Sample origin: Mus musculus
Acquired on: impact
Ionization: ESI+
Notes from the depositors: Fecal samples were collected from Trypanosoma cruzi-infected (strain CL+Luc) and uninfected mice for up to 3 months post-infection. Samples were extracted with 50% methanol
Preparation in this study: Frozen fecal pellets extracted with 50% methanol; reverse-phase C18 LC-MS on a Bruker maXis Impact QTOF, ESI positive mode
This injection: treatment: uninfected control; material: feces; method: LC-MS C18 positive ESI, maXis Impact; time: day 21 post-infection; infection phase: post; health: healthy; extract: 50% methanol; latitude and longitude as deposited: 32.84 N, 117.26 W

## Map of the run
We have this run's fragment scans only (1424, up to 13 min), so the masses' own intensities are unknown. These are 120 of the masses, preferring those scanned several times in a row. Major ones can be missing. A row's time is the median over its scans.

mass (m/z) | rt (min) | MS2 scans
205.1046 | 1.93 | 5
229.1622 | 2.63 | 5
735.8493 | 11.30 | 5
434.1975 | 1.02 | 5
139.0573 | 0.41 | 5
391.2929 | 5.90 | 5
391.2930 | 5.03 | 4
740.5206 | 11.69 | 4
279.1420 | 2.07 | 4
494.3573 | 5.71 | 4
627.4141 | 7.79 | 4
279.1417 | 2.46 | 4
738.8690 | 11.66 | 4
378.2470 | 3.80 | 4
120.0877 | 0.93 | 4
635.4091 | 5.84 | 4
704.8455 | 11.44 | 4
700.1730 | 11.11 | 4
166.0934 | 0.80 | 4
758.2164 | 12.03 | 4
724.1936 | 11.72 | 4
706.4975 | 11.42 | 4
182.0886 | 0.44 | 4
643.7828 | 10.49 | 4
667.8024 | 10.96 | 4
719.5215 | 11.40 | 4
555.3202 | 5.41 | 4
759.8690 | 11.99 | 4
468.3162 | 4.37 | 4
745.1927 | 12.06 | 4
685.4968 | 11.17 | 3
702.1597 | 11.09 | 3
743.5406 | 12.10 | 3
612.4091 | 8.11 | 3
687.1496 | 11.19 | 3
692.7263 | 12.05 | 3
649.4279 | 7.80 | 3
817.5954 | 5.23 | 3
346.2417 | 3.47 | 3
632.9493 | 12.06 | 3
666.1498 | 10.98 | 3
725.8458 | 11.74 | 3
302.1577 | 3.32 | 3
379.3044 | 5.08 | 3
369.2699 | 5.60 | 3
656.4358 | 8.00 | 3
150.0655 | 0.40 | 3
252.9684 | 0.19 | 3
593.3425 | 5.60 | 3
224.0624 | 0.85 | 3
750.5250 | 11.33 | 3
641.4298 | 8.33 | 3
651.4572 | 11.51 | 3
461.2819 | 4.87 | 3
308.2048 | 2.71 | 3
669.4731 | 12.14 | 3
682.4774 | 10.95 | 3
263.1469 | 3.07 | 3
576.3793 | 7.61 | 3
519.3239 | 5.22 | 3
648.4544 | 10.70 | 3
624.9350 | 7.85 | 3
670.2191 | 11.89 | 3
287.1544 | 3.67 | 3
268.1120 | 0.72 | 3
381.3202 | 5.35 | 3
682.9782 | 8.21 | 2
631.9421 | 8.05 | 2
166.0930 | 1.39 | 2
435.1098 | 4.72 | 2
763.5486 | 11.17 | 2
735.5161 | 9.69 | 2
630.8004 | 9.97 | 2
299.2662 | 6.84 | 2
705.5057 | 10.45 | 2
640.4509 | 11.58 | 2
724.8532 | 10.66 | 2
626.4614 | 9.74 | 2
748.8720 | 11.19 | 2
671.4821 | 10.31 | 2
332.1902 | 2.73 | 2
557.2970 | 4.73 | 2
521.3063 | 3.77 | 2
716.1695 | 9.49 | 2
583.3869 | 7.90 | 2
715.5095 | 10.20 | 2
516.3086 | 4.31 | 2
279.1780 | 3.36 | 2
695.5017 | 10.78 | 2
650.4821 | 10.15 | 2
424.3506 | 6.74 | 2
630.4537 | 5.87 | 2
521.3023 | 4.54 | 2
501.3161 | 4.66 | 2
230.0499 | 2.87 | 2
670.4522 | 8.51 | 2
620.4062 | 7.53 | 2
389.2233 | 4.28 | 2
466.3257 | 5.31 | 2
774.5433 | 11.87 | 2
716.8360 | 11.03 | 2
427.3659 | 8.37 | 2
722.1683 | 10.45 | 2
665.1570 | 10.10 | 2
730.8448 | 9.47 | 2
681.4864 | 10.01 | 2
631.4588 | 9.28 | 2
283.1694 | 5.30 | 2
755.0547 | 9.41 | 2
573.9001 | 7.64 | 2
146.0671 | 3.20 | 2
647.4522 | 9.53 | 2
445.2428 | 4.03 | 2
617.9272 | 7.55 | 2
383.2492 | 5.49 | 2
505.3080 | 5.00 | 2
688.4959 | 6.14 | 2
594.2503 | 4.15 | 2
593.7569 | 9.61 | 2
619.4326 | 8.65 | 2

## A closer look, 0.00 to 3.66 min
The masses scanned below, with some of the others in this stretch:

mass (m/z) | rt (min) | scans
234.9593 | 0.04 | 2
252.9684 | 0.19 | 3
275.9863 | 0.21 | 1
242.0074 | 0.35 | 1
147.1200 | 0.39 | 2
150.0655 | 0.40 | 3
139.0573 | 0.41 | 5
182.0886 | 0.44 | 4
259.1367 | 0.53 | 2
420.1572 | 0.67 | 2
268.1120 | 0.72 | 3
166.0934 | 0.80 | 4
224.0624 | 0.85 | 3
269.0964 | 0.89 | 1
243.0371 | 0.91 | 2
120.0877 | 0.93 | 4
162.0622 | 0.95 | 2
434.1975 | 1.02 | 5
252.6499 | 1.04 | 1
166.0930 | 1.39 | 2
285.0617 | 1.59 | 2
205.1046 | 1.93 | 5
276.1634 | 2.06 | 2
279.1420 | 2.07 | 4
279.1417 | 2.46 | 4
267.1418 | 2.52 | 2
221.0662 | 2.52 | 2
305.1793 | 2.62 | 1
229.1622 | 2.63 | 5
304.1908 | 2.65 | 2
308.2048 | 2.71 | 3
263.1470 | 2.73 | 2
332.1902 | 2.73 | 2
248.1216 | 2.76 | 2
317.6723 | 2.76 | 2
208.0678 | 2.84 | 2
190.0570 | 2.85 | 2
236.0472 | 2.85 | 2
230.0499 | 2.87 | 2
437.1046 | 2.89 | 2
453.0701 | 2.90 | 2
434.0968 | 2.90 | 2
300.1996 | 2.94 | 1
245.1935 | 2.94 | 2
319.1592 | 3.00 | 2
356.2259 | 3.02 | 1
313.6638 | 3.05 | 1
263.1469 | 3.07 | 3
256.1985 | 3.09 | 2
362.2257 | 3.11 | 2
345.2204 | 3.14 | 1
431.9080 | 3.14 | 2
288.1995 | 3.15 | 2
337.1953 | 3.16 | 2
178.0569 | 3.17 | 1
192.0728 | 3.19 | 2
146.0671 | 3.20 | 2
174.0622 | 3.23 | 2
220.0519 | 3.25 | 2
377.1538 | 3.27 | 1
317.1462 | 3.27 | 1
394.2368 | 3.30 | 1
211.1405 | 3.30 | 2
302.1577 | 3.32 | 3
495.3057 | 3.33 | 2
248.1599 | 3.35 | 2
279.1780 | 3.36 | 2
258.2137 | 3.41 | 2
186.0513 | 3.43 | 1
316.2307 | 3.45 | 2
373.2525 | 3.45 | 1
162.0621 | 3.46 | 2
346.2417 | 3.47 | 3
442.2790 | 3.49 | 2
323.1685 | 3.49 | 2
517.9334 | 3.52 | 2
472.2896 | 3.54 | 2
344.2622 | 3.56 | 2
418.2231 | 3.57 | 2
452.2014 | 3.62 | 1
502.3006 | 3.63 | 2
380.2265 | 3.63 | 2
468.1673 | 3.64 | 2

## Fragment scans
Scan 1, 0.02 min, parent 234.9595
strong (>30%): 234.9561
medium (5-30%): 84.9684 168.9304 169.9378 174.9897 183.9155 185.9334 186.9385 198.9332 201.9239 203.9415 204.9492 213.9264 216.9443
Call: Reads as inorganic or metal-containing ion.

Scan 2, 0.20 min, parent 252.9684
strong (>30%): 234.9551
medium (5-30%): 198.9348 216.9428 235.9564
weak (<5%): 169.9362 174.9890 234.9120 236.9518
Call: Reads as inorganic or metal-containing ion.

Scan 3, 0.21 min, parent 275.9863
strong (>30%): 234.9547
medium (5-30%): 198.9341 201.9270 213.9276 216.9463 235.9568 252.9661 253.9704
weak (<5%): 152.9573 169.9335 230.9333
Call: Reads as inorganic or metal-containing ion.

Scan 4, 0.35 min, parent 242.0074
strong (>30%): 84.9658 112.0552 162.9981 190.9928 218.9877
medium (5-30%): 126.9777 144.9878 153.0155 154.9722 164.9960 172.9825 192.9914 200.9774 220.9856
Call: Reads as inorganic or metal-containing ion.

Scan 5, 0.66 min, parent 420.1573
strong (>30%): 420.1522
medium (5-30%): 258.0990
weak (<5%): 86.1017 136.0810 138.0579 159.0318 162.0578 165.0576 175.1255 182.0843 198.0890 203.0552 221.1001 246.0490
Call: C21H21F3N3O3+ fits the precursor's mass; [M+H]+ of C21H20F3N3O3. Structure not assigned.
Peaks:
138.0579 C4H9FNO3+
162.0578 C6H9FNO3+
198.0890 C8H12N3O3+
420.1522 precursor

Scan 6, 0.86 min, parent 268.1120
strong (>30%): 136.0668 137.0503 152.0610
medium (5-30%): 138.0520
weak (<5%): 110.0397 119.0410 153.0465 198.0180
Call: Tentative formulas, best first: C12H18N3O2S+, score 0.27.

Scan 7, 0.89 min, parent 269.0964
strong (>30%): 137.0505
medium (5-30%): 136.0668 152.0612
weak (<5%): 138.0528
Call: Tentative formulas, best first: C12H17N2O3S+, score 0.58. The first would be C12H16N2O3S as [M+H]+.

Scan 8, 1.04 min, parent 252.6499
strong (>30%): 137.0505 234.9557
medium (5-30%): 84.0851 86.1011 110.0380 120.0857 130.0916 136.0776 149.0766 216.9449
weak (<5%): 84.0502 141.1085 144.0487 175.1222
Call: Reads as inorganic or metal-containing ion. This scan alone may not settle the call.

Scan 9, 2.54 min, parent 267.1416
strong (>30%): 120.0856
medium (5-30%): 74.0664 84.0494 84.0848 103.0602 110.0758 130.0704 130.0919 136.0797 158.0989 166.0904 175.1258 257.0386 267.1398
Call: Ion formula probably C18H19O2+. The call may need more than this one scan. Some main peaks are unassigned, so the spectrum may be mixed.

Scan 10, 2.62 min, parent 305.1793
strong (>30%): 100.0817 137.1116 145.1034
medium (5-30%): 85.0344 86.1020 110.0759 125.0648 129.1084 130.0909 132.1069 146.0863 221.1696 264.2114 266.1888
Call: Ion formula probably C14H26NO6+. What was isolated is the M+1 isotope of that ion.

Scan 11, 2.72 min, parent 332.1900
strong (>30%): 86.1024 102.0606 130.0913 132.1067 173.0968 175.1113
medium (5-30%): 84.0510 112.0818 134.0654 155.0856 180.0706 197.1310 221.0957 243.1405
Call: Ion formula probably C19H26NO4+. This scan alone may not settle the call. Some main peaks are unassigned, so the spectrum may be mixed.

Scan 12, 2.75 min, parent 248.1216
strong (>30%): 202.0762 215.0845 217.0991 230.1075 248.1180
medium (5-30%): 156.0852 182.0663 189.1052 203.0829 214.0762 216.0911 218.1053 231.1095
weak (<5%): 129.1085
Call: Reads as metal adduct ion.

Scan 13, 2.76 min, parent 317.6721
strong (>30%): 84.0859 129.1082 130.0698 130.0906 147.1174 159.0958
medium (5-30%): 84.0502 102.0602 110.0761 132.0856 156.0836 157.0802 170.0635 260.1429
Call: Unknown.

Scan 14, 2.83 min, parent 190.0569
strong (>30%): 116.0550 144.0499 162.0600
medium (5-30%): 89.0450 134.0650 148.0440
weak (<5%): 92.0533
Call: C7H12NO3S+; most likely C7H11NO3S as [M+H]+. No structure assigned. Likely class: Carboxylic acids and derivatives.
Ranked candidates for C7H11NO3S [M+H]+:
CC(NC1CCSC1=O)C(=O)O, p=13%
not listed, p=87%
Peaks:
92.0533 C3H10NS+ (C4H2O3 lost)
116.0550 C5H10NS+ (C2H2O3 lost)
134.0650 C5H12NOS+ (C2O2 lost)
144.0499 C6H10NOS+ (CH2O2 lost)
148.0440 C5H10NO2S+ (C2H2O lost)
162.0600 C6H12NO2S+ (CO lost)

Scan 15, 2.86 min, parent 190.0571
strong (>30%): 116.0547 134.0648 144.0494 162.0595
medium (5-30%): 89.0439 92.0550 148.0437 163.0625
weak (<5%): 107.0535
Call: Probably not a sample metabolite as such: aluminium adduct ion, AlC10H11O2+.

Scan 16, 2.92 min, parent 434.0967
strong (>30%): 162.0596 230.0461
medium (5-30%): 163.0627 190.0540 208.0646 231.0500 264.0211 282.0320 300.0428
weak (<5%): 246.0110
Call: Tentative formulas, best first: C15H21N3O10P+, score 0.22.

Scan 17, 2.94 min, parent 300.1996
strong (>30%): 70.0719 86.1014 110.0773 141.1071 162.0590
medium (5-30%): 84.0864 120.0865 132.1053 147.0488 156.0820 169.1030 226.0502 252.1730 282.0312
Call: By mass alone: 169.1030 C13H13+, 156.0820 C11H10N+.

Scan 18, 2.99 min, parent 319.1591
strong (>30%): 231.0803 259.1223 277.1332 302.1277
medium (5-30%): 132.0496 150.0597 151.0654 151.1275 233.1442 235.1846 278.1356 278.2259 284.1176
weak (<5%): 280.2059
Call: Reads as metal adduct ion.

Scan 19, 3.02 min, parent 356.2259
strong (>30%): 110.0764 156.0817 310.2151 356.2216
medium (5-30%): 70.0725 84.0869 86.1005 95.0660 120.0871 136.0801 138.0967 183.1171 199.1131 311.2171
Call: By mass alone: 156.0817 C11H10N+.

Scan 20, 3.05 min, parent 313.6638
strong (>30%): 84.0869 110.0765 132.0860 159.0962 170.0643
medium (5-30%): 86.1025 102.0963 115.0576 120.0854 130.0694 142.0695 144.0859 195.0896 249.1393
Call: Not annotated.

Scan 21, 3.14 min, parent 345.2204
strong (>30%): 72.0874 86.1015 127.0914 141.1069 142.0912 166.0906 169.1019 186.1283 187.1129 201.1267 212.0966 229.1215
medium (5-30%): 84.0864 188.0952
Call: No annotation.

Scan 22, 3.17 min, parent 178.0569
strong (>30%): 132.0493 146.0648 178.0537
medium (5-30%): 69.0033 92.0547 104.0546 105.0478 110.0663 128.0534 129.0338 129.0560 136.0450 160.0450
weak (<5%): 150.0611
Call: Ion formula probably C6H12NO3S+.
Peaks:
92.0547 C3H10NS+ (C3H2O3 lost)
104.0546 C4H10NS+ (C2H2O3 lost)
132.0493 C5H10NOS+ (CH2O2 lost)
136.0450 C4H10NO2S+ (C2H2O lost)
160.0450 C6H10NO2S+ (H2O lost)
178.0537 precursor

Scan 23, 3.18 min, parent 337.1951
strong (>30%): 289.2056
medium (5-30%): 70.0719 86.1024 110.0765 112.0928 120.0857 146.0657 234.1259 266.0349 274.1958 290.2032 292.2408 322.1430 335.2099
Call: Probably not a sample metabolite as such: calcium adduct ion, CaC17H31NO3+.

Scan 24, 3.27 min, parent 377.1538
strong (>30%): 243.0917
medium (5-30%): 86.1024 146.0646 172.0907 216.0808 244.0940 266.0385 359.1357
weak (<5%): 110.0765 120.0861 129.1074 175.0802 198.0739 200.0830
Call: Tentative formulas, best first: C19H25N2O4S+, score 0.26.

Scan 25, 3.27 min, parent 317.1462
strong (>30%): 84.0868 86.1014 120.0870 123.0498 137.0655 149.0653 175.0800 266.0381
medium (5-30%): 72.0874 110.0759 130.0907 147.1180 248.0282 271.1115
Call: By mass alone: 147.1180 C11H15+.

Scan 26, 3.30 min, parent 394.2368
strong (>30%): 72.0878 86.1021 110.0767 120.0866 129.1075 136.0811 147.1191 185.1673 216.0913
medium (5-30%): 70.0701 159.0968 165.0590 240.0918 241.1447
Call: Ion formula probably C20H32N3O5+. This scan alone may not settle the call.

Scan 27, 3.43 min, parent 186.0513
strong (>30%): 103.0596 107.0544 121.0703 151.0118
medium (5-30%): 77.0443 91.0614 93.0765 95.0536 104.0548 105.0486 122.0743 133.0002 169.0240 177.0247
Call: Losses from the precursor: NH3 to 169.0240. By mass alone: 169.0240 C6H5N2O4+.

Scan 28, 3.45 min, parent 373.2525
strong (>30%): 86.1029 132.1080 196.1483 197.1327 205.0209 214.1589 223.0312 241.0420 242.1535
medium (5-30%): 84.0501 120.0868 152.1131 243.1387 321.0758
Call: Unassigned.

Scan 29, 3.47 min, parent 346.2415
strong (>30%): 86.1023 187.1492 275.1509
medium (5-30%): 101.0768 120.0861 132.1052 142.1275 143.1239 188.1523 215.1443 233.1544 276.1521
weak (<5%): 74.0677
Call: Ion formula probably C21H32NO3+. This scan alone may not settle the call.
Peaks:
187.1492 C14H19+ (C7H13NO3 lost)
215.1443 C15H19O+ (C6H13NO2 lost)
233.1544 C15H21O2+ (C6H11NO lost)

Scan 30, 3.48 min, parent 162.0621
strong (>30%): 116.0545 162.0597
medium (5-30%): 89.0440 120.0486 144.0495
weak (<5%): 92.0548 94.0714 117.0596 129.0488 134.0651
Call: C6H12NO2S+; most likely C6H11NO2S as [M+H]+. No structure assigned.
Peaks:
89.0440 C4H9S+ (C2H3NO2 lost)
92.0548 C3H10NS+ (C3H2O2 lost)
116.0545 C5H10NS+ (CH2O2 lost)
120.0486 C4H10NOS+ (C2H2O lost)
134.0651 C5H12NOS+ (CO lost)
144.0495 C6H10NOS+ (H2O lost)
162.0597 precursor

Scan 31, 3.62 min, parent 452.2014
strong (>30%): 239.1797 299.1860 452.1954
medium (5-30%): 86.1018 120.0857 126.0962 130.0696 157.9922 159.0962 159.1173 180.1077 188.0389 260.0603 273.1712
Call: Tentative formulas, best first: C25H30N3O3S+, score 0.25.

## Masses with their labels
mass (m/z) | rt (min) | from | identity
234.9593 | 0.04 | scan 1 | probably an inorganic or metal-containing ion
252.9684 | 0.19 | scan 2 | probably an inorganic or metal-containing ion
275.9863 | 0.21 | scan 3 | probably an inorganic or metal-containing ion
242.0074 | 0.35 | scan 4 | probably an inorganic or metal-containing ion
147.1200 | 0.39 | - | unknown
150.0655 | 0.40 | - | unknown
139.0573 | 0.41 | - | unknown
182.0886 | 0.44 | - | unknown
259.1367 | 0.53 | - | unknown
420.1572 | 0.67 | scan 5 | probably C21H20F3N3O3 [M+H]+
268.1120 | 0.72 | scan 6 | unknown
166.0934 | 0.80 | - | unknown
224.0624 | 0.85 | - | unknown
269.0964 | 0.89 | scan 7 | unknown
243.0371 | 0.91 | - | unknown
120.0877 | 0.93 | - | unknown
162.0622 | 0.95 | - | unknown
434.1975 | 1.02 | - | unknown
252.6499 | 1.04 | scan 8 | probably an inorganic or metal-containing ion
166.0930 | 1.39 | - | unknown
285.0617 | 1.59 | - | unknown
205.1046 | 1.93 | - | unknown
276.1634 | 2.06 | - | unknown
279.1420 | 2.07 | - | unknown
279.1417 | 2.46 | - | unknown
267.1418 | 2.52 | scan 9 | tentatively C18H19O2+ (the spectrum may be mixed)
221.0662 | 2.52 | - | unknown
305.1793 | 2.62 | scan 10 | perhaps an isotope peak of C14H26NO6+
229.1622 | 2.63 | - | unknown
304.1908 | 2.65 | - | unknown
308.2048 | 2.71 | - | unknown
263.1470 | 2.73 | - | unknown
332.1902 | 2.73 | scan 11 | tentatively C19H26NO4+ (the spectrum may be mixed)
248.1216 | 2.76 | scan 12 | probably a metal adduct ion
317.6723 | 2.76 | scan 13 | unknown
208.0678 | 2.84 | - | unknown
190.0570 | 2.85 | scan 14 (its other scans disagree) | probably C7H11NO3S [M+H]+
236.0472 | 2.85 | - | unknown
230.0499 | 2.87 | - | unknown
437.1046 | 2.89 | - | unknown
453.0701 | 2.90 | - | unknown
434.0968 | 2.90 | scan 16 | unknown
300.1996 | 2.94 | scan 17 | unknown
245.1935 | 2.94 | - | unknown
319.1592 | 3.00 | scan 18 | probably a metal adduct ion
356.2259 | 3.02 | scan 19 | unknown
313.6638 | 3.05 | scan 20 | unknown
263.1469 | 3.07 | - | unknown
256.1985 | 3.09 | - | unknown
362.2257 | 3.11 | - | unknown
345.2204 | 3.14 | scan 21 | unknown
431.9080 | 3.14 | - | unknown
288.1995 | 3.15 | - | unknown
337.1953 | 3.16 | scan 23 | probably a calcium adduct ion
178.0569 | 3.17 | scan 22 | tentatively C6H12NO3S+
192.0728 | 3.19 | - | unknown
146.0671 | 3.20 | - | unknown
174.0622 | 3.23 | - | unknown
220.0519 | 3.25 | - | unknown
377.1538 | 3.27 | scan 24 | unknown
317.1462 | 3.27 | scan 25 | unknown
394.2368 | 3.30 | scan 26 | tentatively C20H32N3O5+
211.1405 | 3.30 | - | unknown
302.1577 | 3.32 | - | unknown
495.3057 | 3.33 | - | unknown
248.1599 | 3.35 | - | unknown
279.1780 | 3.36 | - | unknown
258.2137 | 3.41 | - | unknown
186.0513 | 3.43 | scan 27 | unknown
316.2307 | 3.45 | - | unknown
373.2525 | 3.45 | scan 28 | unknown
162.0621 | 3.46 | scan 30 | probably C6H11NO2S [M+H]+
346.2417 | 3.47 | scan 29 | tentatively C21H32NO3+
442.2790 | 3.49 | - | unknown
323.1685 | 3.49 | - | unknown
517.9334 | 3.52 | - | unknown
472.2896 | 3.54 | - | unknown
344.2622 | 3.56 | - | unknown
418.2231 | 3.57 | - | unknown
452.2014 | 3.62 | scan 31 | unknown
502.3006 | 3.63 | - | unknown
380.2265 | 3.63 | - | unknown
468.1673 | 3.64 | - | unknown